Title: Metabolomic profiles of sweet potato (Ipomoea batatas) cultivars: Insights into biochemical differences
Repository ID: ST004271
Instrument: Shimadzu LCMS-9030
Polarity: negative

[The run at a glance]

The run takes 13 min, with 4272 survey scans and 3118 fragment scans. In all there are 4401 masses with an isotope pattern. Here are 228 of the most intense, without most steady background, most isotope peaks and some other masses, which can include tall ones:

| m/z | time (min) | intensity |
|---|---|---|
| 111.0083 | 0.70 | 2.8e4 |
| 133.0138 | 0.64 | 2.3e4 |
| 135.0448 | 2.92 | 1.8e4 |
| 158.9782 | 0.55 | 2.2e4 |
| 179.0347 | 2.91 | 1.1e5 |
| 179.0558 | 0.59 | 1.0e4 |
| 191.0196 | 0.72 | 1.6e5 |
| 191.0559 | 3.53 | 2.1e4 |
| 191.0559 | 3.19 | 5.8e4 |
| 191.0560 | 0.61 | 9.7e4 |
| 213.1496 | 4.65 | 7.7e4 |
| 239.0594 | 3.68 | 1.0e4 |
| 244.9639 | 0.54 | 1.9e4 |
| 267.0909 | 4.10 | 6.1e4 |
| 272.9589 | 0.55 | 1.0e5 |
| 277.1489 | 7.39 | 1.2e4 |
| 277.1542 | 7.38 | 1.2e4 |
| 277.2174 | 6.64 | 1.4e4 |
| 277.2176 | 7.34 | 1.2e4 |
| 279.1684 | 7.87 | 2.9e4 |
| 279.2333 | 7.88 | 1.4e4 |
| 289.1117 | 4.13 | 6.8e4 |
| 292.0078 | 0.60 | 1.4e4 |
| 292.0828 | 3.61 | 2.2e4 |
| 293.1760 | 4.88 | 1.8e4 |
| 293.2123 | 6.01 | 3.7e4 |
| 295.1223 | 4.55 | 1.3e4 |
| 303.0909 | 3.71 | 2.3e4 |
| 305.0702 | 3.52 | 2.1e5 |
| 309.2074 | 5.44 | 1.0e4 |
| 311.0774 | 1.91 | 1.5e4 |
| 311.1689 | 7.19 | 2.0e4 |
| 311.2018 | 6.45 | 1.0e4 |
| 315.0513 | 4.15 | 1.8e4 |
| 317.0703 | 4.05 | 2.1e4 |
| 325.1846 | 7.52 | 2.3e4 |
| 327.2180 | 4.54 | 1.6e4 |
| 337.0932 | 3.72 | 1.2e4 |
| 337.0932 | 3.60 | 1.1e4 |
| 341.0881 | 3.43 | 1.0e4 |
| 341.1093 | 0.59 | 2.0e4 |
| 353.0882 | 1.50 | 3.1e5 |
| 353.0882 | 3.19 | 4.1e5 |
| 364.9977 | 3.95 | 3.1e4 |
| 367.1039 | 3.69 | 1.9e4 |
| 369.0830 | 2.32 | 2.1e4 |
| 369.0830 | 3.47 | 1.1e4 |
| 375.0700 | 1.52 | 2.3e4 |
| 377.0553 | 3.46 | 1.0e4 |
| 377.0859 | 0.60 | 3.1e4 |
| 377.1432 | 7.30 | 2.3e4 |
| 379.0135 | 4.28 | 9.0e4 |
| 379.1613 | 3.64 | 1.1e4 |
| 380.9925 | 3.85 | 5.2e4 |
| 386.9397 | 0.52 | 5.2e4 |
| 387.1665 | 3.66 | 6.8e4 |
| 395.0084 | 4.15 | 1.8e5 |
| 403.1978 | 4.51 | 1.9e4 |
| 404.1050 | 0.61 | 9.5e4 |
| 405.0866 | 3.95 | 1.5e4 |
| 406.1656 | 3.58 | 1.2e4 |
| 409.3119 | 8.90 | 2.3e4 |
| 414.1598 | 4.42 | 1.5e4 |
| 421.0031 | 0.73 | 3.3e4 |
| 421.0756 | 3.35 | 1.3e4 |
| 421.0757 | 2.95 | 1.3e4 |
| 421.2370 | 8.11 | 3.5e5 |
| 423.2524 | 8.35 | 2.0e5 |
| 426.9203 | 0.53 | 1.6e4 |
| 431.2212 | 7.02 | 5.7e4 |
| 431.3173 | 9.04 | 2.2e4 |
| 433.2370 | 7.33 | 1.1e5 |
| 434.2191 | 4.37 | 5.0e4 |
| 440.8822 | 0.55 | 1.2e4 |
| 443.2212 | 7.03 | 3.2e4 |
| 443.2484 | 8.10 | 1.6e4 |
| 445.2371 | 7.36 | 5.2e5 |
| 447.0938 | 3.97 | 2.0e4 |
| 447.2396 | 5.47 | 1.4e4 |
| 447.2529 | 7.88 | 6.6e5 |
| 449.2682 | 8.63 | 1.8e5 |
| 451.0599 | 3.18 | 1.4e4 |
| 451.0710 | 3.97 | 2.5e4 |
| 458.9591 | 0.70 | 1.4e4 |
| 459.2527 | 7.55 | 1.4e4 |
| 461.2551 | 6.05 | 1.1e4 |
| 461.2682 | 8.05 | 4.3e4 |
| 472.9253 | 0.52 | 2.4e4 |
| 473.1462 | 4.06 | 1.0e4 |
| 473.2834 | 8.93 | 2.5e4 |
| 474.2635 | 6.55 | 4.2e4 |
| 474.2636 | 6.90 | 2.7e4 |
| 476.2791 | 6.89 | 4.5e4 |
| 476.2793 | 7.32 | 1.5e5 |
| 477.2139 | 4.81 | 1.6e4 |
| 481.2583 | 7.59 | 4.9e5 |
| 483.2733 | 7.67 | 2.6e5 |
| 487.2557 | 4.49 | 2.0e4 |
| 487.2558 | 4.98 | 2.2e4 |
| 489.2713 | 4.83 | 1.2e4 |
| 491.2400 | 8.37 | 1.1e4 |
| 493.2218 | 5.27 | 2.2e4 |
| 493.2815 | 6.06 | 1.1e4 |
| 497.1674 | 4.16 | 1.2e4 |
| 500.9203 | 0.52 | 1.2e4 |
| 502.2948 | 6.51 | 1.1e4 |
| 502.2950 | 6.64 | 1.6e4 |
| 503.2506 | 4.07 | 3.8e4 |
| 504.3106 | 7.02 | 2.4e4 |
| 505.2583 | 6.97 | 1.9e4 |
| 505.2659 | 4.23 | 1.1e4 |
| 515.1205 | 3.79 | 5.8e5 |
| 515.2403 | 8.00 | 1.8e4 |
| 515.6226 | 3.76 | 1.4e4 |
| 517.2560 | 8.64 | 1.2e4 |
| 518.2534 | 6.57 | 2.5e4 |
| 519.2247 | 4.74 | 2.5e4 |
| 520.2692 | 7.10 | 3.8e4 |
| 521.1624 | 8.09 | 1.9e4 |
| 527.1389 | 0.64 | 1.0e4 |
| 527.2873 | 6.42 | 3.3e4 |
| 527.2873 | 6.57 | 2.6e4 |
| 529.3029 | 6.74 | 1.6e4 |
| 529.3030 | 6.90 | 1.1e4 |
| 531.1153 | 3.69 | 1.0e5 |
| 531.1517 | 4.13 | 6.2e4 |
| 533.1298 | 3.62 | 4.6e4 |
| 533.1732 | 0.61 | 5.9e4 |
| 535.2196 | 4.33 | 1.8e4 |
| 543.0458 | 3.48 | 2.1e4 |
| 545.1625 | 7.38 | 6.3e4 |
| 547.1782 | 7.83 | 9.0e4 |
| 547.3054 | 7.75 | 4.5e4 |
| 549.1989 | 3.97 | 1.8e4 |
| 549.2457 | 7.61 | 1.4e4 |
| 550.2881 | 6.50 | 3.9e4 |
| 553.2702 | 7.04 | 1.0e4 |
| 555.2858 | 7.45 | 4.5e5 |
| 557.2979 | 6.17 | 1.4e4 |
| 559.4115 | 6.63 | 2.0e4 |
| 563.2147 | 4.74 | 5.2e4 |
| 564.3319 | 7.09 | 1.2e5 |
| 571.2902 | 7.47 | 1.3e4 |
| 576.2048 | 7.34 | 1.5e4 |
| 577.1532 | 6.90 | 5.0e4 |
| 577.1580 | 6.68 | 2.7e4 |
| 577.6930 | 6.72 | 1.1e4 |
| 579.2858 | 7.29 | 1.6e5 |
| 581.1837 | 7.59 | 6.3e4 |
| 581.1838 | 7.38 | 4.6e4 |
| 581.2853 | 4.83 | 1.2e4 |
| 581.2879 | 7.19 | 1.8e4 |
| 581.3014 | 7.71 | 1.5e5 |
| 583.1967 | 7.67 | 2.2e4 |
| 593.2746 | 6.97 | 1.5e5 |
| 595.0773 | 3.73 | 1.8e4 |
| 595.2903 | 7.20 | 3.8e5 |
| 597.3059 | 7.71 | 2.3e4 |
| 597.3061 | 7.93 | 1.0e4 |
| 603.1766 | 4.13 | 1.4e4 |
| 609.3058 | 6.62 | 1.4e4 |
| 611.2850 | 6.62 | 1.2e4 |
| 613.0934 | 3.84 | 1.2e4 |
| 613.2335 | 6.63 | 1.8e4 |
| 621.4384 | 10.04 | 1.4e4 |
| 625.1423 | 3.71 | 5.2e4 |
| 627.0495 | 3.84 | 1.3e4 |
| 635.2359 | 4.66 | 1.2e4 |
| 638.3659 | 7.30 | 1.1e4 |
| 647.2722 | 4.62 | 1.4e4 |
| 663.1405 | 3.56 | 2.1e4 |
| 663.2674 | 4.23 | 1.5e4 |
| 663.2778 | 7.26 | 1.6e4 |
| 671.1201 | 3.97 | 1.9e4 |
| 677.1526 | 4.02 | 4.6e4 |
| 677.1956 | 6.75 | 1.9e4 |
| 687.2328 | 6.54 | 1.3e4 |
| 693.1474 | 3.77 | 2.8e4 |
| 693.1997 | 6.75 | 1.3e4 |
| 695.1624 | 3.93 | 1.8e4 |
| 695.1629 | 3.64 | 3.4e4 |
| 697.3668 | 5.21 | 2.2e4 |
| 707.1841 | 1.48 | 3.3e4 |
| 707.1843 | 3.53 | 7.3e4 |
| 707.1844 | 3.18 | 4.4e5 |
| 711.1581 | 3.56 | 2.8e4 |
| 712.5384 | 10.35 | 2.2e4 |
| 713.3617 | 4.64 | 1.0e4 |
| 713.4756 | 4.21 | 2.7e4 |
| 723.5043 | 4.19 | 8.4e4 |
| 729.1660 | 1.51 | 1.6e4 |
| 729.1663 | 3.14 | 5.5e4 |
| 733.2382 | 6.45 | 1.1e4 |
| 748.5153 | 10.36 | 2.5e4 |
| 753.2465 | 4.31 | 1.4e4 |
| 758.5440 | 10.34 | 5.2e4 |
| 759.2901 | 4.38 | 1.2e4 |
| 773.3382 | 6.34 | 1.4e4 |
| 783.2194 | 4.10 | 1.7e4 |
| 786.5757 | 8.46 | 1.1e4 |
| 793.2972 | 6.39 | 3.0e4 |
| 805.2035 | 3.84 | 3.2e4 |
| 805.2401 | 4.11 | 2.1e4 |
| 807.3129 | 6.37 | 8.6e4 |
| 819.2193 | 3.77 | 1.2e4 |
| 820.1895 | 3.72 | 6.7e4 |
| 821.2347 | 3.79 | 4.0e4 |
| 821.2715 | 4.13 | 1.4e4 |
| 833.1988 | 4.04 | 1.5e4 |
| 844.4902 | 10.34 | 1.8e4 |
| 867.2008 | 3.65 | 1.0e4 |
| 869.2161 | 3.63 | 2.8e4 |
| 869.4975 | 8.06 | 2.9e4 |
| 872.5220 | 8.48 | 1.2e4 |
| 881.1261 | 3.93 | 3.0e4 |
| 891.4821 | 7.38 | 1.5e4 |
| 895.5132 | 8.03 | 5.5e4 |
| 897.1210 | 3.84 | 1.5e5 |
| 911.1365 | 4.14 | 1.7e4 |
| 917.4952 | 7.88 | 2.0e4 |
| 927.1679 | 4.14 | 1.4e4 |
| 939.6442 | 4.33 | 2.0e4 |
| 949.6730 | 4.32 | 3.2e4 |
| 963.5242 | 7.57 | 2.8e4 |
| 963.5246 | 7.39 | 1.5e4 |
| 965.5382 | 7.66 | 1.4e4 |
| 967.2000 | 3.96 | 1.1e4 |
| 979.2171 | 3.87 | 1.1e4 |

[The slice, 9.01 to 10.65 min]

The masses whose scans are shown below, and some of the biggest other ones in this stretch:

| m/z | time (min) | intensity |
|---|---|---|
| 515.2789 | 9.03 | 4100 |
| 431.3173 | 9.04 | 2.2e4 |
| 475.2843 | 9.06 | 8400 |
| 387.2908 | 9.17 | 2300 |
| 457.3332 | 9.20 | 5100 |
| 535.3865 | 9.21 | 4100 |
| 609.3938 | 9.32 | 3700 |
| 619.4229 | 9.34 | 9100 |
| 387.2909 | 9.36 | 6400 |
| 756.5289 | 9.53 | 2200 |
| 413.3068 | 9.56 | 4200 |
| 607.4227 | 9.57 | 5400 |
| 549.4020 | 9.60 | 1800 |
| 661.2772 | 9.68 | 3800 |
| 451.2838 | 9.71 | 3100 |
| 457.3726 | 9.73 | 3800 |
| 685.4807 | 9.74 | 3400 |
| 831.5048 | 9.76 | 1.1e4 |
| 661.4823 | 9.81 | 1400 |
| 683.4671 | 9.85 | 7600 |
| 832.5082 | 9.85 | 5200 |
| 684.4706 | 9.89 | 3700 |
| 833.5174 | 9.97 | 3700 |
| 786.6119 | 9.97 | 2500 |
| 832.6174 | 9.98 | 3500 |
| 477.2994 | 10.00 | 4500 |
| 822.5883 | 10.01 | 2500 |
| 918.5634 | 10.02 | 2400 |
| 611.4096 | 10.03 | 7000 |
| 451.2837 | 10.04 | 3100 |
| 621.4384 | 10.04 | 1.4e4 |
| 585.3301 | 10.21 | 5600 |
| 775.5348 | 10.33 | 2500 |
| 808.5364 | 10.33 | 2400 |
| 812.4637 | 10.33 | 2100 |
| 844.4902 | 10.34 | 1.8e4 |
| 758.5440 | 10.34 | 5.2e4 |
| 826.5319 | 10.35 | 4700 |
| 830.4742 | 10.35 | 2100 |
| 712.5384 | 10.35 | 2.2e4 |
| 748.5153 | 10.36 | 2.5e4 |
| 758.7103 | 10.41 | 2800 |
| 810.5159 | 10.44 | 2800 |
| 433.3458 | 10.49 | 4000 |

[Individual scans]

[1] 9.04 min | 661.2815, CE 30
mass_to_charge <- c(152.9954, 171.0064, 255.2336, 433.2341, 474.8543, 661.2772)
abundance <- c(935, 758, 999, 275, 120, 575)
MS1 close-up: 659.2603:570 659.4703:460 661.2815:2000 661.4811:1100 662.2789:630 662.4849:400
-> Formula candidates: C34H46O11P- 0.18.

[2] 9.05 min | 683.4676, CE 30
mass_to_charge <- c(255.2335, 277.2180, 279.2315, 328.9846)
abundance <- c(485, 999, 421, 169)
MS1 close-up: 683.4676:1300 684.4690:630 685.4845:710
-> Assigned ions: 277.2180 C18H29O2-, 255.2335 C16H31O2-. Ion C38H68O8P-, likely [M-H]- of C38H69O8P; structure open. (p = 0.97).
Possible structures for C38H69O8P [M-H]- (probability): CCC=CCC=CCC=CCCCCCCCC(=O)OC(COC(=O)CCCCCCCCCCCCCCC)COP(=O)(O)OC (0.28) | CCC=CCC=CCC=CCCCCCCCC(=O)OCC(COP(=O)(O)OC)OC(=O)CCCCCCCCCCCCCCC (in silico) (0.04) | none of these (0.68)

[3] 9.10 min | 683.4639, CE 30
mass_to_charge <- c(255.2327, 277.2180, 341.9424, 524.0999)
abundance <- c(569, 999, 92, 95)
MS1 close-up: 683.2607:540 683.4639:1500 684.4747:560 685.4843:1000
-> Ion C38H68O8P-, likely [M-H]- of C38H69O8P; structure open. This scan alone may not settle the call. (p = 0.78).
Possible structures for C38H69O8P [M-H]- (probability): CCC=CCC=CCC=CCCCCCCCC(=O)OC(COC(=O)CCCCCCCCCCCCCCC)COP(=O)(O)OC (0.20) | CCC=CCC=CCC=CCCCCCCCC(=O)OCC(COP(=O)(O)OC)OC(=O)CCCCCCCCCCCCCCC (in silico) (0.03) | none of these (0.77)

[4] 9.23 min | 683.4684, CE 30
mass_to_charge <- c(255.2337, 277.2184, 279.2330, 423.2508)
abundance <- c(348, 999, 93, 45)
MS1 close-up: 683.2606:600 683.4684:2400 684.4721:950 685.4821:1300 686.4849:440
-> Assigned product ions: 423.2508 C20H40O7P-, 279.2330 C18H31O2-, 255.2337 C16H31O2-. The ion is C38H68O8P-.

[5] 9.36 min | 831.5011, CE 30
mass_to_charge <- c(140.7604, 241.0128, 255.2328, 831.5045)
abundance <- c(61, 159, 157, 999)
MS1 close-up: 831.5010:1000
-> The ion is C43H76O13P-. This scan alone may not settle the call.

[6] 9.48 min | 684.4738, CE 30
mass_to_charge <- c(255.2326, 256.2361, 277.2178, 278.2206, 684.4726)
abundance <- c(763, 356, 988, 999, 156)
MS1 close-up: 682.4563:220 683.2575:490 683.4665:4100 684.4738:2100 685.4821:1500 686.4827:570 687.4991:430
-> The ion is C38H68O8P-. (p = 0.94) Class: Glycerophospholipids. The selected precursor is its M+1 isotope peak.

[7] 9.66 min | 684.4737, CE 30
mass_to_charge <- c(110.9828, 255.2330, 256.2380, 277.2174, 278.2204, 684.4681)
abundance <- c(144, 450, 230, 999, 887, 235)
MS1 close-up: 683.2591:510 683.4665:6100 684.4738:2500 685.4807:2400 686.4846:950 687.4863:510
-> Probably PA 35:3, C38H69O8P, as [M-H]-. The selected precursor is its M+1 isotope peak. (p = 0.82)

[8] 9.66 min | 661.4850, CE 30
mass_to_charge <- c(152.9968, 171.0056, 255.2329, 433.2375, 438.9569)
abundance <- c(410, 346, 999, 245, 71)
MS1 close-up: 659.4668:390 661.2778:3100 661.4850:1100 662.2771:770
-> Ion C36H70O8P-, likely [M-H]- of C36H71O8P; structure open. (p = 0.86) Class: Glycerophospholipids. The spectrum may be mixed.

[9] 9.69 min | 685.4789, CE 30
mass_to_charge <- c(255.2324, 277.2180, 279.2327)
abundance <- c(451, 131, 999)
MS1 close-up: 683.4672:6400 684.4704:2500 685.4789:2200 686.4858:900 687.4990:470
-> Peaks explained: 279.2327 C18H31O2-, 277.2180 C18H29O2-, 255.2324 C16H31O2-. CCCCCC=CCC=CCCCCCCCC(=O)OC(COC(=O)CCCCCCCCCCCCCCC)COP(=O)(O)OC or a close isomer (C38H71O8P, [M-H]-). (p = 0.96). Class: Glycerophospholipids.
Possible structures for C38H71O8P [M-H]- (probability): CCCCCC=CCC=CCCCCCCCC(=O)OC(COC(=O)CCCCCCCCCCCCCCC)COP(=O)(O)OC (0.16) | CCCCCCCC=CCCCCCCCC(=O)OCC(COP(=O)(O)OC)OC(=O)CCCCCCCC=CCCCCCCC (0.05) | CCCCCCC=CCC=CCCCCCCCC(=O)OC(COC(=O)CCCCCCCCCCCCCC)COP(=O)(O)OC (0.04) | CCCCCC=CCC=CCCCCCCCC(=O)OCC(COP(=O)(O)OC)OC(=O)CCCCCCCCCCCCCCC (in silico) (0.03) | none of these (0.72)

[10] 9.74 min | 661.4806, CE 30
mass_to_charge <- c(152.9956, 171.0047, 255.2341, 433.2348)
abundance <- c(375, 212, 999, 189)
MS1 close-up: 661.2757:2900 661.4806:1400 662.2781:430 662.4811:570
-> Ion formula probably C36H70O8P-. This scan alone may not settle the call. The spectrum may be mixed.

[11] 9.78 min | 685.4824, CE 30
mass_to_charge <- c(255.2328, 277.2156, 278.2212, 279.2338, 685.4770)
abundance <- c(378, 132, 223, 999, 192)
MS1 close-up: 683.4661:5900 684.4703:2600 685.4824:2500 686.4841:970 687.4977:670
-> Peaks explained: 279.2338 C18H31O2-, 255.2328 C16H31O2-. A weak lead: PA 35:2, C38H71O8P, [M-H]-. (p = 0.60)

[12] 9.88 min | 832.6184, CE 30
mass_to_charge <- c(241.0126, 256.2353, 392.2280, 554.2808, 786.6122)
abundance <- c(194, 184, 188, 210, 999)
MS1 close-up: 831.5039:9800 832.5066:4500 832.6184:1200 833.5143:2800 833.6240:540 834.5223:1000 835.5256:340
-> Neutral losses: CH2O2 to 786.6122. Ion formula probably C45H86NO12-. (p = 0.81) The spectrum may be mixed.

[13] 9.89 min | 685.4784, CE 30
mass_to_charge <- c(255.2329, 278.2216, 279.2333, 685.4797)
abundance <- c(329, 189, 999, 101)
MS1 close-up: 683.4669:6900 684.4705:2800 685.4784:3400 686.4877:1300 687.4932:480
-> A weak lead: PA 35:2, C38H71O8P, [M-H]-. (p = 0.60)

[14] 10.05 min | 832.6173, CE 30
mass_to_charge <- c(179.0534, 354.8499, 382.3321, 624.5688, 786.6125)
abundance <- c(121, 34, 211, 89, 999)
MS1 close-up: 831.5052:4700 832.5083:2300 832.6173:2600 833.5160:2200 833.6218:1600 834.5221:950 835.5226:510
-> Peaks explained: 786.6125 C44H84NO10-, 382.3321 C23H44NO3-. The ion is C45H86NO12-. (p = 1.00) Class: Fatty Acyls.

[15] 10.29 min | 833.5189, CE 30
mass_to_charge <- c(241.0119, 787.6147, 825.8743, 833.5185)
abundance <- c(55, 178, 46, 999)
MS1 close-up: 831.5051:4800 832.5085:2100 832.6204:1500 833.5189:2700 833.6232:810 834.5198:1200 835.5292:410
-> Ion formula probably C43H78O13P-.

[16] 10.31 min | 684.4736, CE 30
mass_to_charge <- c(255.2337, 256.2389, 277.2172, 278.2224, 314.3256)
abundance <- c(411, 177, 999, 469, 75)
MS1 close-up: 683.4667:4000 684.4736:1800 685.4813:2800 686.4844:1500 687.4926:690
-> Probably PA 35:3, C38H69O8P, as [M-H]-. The selected precursor is its M+1 isotope peak. (p = 0.78)

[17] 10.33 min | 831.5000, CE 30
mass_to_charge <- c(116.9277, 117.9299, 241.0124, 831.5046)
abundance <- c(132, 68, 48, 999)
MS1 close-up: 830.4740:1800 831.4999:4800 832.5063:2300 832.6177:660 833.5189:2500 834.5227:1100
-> The ion is C43H76O13P-. This scan alone may not settle the call.

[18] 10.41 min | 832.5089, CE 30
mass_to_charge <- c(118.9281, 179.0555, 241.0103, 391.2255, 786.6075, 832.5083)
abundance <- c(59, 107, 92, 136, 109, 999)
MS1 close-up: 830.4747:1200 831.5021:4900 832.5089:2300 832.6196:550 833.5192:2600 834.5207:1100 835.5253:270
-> Ion formula probably C43H76O13P-. The selected precursor is its M+1 isotope peak.

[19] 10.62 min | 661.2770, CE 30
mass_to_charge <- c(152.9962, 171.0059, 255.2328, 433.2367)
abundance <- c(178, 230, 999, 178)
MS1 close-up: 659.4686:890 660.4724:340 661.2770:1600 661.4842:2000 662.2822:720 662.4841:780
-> Formula candidates: C34H46O11P- 0.12. The spectrum may be mixed.

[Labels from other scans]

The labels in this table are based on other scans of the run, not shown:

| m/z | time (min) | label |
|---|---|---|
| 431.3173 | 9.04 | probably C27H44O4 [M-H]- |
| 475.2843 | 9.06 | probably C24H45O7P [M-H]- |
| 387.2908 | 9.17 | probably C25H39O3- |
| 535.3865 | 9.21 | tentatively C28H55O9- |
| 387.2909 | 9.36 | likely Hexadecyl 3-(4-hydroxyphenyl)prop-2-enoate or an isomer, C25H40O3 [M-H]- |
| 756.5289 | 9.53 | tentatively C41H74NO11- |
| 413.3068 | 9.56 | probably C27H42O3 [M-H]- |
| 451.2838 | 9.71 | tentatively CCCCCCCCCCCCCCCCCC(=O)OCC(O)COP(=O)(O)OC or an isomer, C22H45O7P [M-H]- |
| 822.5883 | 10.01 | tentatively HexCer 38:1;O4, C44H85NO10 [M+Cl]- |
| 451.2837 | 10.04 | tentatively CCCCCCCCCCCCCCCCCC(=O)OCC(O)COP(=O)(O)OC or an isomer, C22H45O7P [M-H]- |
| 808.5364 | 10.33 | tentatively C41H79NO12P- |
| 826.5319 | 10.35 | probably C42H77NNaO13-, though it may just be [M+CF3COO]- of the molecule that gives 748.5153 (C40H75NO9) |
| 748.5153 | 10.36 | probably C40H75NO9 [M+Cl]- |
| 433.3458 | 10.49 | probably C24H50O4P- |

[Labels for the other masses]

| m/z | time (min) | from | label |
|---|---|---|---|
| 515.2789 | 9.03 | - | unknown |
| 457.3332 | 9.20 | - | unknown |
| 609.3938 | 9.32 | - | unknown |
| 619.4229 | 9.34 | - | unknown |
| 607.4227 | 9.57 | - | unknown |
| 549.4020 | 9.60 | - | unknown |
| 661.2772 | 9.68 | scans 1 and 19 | unknown |
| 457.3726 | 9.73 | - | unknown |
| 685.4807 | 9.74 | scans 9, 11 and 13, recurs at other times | CCCCCC=CCC=CCCCCCCCC(=O)OC(COC(=O)CCCCCCCCCCCCCCC)COP(=O)(O)OC or an isomer, C38H71O8P [M-H]- (perhaps background, or a peak's tail) |
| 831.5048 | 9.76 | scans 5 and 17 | probably C43H76O13P- |
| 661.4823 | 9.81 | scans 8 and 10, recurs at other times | probably C36H71O8P [M-H]- (the spectrum may be mixed) (perhaps background, or a peak's tail) |
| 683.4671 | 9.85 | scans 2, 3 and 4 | probably C38H69O8P [M-H]- |
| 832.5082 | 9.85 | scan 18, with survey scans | probably an isotope peak of 831.5048 |
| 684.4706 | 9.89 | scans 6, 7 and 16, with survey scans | probably an isotope peak of 683.4671 |
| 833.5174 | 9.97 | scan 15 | tentatively C43H78O13P- |
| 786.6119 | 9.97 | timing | probably [M-H]- of the molecule that gives 822.5883 (tentatively HexCer 38:1;O4) |
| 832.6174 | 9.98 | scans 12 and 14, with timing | probably [M+HCOO]- of the molecule that gives 822.5883 (tentatively HexCer 38:1;O4) |
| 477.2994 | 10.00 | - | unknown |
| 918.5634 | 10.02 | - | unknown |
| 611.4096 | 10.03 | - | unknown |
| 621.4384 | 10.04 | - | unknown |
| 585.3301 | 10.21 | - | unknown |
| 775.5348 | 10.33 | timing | probably [M+NO3]- of the molecule that gives 748.5153 (C40H75NO9) |
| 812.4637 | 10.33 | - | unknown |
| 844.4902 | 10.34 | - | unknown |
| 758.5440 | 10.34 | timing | probably [M+HCOO]- of the molecule that gives 748.5153 (C40H75NO9) |
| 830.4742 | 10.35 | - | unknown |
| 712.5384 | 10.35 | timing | probably [M-H]- of the molecule that gives 748.5153 (C40H75NO9) |
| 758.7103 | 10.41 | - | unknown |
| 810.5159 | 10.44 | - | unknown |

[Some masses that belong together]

- At 10.01 min, 3 masses probably come from one molecule, tentatively HexCer 38:1;O4 (C44H85NO10): 822.5883 [M+Cl]-, 786.6119 [M-H]- and 832.6174 [M+HCOO]-.
- At 10.36 min, 4 masses probably come from one molecule, C40H75NO9: 748.5153 [M+Cl]-, 712.5384 [M-H]-, 758.5440 [M+HCOO]- and 775.5348 [M+NO3]-.